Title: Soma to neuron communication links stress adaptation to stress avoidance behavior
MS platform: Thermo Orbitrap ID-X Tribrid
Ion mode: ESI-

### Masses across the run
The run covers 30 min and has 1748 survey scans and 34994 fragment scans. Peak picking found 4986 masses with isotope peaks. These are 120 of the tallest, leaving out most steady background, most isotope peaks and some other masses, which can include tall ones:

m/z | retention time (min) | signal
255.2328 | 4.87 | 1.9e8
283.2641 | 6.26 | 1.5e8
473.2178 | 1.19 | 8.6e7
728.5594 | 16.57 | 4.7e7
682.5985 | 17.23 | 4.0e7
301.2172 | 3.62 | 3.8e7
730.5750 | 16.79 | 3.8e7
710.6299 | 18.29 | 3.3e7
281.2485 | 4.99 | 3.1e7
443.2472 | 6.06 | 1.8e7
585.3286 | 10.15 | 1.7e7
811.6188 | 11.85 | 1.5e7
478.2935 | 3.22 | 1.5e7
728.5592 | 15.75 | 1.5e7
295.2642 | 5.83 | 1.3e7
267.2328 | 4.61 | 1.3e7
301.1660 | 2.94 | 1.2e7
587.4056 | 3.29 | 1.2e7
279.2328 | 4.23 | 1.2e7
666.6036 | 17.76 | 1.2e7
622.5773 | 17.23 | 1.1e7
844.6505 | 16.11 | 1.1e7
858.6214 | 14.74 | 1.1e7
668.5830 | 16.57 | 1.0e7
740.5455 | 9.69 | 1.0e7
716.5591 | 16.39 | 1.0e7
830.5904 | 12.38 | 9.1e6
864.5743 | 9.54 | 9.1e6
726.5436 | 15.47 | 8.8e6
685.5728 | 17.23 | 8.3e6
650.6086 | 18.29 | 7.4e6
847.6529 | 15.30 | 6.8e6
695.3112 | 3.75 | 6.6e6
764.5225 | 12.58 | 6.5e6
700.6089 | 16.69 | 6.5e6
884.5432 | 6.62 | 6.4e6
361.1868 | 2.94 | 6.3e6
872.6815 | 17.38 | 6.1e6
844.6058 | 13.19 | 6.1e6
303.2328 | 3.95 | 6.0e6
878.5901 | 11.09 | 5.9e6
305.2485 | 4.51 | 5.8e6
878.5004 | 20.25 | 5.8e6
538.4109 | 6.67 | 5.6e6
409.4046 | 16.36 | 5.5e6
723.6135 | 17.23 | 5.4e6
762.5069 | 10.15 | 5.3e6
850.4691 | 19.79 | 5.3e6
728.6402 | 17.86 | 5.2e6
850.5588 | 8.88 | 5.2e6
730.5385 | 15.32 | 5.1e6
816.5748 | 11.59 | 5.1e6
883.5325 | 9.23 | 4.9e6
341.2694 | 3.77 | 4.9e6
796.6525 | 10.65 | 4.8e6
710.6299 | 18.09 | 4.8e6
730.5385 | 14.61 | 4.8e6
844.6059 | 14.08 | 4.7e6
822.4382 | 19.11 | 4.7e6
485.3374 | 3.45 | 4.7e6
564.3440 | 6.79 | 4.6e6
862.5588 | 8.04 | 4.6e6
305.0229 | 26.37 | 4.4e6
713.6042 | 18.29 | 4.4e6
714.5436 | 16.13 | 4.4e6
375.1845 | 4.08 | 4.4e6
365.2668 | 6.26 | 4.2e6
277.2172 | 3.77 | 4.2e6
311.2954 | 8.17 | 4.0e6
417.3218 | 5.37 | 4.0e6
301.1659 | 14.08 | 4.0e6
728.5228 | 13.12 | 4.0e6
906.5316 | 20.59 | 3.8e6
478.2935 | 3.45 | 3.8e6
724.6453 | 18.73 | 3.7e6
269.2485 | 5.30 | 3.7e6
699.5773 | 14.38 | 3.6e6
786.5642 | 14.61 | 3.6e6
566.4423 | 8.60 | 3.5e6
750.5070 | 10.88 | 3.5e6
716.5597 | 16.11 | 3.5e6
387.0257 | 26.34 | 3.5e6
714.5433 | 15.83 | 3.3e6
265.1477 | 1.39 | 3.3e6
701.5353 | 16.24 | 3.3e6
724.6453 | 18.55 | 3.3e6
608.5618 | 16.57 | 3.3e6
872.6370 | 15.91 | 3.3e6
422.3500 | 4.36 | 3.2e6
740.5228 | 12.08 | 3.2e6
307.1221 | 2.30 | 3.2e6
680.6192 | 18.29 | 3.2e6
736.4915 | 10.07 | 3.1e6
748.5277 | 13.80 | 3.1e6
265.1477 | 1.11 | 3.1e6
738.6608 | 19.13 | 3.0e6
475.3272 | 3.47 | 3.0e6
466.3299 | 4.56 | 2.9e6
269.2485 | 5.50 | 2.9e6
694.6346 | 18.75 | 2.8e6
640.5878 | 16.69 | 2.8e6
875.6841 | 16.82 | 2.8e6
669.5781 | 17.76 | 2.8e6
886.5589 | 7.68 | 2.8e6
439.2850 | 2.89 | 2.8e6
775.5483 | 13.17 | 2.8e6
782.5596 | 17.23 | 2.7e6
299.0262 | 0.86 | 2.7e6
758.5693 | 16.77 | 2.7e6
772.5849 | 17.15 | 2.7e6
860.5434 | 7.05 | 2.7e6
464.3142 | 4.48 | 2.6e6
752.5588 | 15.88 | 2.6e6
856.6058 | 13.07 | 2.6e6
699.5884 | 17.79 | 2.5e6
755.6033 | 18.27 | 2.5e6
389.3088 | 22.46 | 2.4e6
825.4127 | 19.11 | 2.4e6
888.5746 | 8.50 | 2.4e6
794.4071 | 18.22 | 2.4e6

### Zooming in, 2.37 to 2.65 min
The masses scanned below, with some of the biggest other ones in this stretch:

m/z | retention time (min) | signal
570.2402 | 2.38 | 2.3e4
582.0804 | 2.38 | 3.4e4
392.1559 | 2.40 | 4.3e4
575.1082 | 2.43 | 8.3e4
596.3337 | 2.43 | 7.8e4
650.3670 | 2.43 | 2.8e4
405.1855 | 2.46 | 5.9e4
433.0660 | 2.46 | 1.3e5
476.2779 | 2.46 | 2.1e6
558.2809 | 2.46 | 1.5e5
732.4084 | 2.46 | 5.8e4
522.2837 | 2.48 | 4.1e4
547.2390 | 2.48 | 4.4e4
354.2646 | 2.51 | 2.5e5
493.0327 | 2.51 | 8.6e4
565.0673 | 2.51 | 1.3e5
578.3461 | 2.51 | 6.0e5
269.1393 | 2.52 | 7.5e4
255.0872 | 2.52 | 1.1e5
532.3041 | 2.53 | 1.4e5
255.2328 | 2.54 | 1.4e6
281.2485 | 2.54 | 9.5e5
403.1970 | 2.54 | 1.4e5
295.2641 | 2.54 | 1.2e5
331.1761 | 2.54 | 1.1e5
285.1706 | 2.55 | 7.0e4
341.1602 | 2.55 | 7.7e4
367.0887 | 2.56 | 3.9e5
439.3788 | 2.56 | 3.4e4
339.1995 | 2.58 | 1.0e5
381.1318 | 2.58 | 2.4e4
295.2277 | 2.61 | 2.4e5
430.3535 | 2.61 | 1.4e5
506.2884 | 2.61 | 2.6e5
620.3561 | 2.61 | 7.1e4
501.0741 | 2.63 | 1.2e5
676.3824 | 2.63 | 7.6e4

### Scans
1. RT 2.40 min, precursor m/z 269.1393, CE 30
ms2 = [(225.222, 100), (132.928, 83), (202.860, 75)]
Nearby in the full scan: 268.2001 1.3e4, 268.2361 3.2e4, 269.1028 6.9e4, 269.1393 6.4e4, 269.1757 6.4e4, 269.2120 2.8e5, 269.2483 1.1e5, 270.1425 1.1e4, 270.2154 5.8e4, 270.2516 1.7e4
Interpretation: Tentative composition C14H21O5-. A better scan would help confirm this. The spectrum may be mixed.

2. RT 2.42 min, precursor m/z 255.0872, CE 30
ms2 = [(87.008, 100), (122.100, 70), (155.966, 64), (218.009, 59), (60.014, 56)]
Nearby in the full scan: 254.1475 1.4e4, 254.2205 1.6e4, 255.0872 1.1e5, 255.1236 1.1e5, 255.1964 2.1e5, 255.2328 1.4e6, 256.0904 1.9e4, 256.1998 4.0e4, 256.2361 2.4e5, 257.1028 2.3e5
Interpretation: Tentative composition C12H15O6-. The spectrum may be mixed.

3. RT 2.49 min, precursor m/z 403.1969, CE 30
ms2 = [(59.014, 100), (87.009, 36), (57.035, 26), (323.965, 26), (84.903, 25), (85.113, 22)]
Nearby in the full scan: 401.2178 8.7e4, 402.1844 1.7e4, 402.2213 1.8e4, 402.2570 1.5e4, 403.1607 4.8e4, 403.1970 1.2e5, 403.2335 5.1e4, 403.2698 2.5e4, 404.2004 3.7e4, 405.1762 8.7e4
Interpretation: The ion is C19H31O9-. Estimated probability 0.96.
Peaks:
- 57.035 C3H5O-
- 59.014 C2H3O2-
- 87.009 C3H3O3-

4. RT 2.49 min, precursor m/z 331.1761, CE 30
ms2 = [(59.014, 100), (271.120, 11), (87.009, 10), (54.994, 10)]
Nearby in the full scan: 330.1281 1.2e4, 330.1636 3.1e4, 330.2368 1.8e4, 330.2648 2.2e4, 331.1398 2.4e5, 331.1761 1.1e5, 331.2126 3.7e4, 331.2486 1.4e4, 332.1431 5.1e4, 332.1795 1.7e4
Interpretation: The ion is C16H27O7-. Estimated probability 0.98.
Peaks:
- 59.014 C2H3O2-
- 87.009 C3H3O3-

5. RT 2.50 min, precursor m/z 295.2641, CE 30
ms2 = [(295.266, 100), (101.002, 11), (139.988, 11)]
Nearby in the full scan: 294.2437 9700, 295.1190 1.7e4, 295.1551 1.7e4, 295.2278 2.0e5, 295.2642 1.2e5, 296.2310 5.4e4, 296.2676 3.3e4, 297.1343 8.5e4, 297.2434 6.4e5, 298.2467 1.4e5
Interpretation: The ion is C19H35O2-. A better scan would help confirm this. The spectrum may be mixed.

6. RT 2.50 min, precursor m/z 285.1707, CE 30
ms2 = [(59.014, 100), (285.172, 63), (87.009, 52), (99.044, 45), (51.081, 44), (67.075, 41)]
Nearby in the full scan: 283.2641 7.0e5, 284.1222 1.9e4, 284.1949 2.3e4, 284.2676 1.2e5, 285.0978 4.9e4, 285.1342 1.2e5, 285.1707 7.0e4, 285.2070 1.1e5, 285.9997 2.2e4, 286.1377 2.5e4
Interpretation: The ion is C15H25O5-. A better scan would help confirm this. Estimated probability 0.91. The spectrum may be mixed.
Peaks:
- 59.014 C2H3O2-
- 87.009 C3H3O3-
- 99.044 C5H7O2-
- 285.172 C15H25O5- (precursor)

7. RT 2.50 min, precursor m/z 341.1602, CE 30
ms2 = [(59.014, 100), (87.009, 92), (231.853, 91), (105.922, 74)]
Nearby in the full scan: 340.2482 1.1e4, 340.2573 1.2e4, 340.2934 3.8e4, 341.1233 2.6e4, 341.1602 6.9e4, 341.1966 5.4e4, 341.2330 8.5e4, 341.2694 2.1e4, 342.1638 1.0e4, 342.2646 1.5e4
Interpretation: Tentative composition C17H25O7-. Estimated probability 0.86. The spectrum may be mixed.
Peaks:
- 59.014 C2H3O2-
- 87.009 C3H3O3-

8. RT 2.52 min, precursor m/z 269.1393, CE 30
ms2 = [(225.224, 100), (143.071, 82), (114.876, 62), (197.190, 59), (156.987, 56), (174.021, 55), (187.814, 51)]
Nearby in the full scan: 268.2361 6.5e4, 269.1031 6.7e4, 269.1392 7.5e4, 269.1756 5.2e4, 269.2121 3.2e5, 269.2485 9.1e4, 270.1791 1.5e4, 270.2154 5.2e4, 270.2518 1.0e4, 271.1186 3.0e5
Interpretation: Tentative composition C14H21O5-. A better scan would help confirm this. The spectrum may be mixed.

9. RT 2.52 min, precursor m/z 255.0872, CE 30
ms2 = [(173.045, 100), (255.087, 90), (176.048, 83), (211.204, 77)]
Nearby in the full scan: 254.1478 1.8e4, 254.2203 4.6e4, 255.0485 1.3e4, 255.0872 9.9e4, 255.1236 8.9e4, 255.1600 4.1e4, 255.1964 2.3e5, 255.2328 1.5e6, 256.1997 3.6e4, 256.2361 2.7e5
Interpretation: Tentative composition C12H15O6-. Estimated probability 0.84. The spectrum may be mixed.
Peaks:
- 173.045 C7H9O5- (loss of C5H6O)
- 176.048 C10H8O3-•
- 255.087 C12H15O6- (precursor)

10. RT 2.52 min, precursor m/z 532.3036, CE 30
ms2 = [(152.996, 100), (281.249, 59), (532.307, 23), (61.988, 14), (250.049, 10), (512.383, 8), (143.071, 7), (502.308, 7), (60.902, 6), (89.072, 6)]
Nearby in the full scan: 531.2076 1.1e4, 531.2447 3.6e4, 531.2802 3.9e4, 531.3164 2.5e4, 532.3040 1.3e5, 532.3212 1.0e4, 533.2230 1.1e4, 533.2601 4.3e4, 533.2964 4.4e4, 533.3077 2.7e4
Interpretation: Tentative composition C26H47NO8P-. Estimated probability 0.68. Likely class: Glycerophospholipids.
Peaks:
- 143.071 C7H11O3-
- 152.996 C3H6O5P-
- 250.049 C8H13NO6P-
- 281.249 C18H33O2-
- 532.307 C26H47NO8P- (precursor)

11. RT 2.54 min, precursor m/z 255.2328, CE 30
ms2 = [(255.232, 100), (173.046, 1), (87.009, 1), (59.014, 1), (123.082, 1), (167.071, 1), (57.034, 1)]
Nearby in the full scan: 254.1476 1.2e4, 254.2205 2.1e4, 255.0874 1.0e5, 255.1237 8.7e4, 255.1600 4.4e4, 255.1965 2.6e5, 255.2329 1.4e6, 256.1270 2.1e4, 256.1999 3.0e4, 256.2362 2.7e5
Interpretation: C16H31O2-; most likely C16H32O2 as [M-H]-. No structure assigned.

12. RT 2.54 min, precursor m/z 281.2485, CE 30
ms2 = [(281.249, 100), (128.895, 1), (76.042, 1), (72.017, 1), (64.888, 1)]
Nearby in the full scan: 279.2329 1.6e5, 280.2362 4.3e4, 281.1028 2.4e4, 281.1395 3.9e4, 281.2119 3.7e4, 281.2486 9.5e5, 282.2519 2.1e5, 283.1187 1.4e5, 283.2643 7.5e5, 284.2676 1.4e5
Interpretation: Tentative composition C18H33O2-. A better scan would help confirm this.

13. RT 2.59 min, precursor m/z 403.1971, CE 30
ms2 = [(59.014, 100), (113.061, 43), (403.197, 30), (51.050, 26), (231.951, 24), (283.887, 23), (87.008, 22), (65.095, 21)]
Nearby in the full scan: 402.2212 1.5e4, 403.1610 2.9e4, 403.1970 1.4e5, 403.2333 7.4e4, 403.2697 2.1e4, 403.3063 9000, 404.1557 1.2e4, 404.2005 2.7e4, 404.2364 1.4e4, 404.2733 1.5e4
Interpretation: The ion is C19H31O9-. Estimated probability 0.96.
Peaks:
- 59.014 C2H3O2-
- 87.008 C3H3O3-
- 113.061 C6H9O2-
- 403.197 C19H31O9- (precursor)

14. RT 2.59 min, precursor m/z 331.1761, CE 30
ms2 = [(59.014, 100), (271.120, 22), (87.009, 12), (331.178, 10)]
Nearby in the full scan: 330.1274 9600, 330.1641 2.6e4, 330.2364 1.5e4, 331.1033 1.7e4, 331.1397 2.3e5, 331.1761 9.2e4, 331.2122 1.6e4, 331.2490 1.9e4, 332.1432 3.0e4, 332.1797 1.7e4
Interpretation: The ion is C16H27O7-. Estimated probability 0.98.
Peaks:
- 59.014 C2H3O2-
- 87.009 C3H3O3-
- 331.178 C16H27O7- (precursor)

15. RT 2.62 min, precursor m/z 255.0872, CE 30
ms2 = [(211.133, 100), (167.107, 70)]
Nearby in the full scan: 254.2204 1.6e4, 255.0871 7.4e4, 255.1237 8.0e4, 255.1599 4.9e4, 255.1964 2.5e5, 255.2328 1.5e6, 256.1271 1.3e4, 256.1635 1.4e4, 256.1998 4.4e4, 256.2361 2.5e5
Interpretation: Tentative composition C12H15O6-. A better scan would help confirm this. The spectrum may be mixed.

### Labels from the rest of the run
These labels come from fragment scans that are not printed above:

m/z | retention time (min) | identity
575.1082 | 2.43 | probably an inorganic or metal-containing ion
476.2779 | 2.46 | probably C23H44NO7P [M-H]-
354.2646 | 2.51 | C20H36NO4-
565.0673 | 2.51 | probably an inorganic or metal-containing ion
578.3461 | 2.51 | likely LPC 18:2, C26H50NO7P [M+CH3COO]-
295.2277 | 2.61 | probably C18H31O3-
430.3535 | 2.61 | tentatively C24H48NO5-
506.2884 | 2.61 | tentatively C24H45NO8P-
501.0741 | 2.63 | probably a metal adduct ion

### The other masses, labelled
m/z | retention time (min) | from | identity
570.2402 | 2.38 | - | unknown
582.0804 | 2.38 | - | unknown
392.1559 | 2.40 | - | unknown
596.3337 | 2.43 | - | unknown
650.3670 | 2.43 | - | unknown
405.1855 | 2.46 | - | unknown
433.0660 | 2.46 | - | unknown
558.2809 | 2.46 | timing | probably [M-H+CH3COONa]- of the molecule that gives 476.2779 (C23H44NO7P)
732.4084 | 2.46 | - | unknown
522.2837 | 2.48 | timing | probably [M+HCOO]- of the molecule that gives 476.2779 (C23H44NO7P)
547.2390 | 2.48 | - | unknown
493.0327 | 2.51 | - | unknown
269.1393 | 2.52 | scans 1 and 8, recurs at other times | tentatively C14H21O5- (the spectrum may be mixed) (perhaps background, or a peak's tail)
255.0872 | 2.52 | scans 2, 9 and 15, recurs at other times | tentatively C12H15O6- (the spectrum may be mixed) (perhaps background, or a peak's tail)
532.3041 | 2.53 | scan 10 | tentatively C26H47NO8P-
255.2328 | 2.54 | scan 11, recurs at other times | probably C16H32O2 [M-H]- (perhaps background, or a peak's tail)
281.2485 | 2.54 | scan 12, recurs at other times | tentatively C18H33O2- (perhaps background, or a peak's tail)
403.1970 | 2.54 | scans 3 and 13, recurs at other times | C19H31O9- (perhaps background, or a peak's tail)
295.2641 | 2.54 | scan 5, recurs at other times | probably C19H35O2- (the spectrum may be mixed) (perhaps background, or a peak's tail)
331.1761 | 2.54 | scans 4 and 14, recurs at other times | C16H27O7- (perhaps background, or a peak's tail)
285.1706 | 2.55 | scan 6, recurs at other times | probably C15H25O5- (the spectrum may be mixed) (perhaps background, or a peak's tail)
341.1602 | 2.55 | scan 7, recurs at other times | tentatively C17H25O7- (the spectrum may be mixed) (perhaps background, or a peak's tail)
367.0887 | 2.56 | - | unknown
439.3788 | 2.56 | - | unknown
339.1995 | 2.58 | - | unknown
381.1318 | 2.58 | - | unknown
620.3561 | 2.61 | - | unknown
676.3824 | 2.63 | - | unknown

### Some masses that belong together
- At 2.46 min, 3 masses probably come from one molecule, C23H44NO7P: 476.2779 [M-H]-, 522.2837 [M+HCOO]- and 558.2809 [M-H+CH3COONa]-.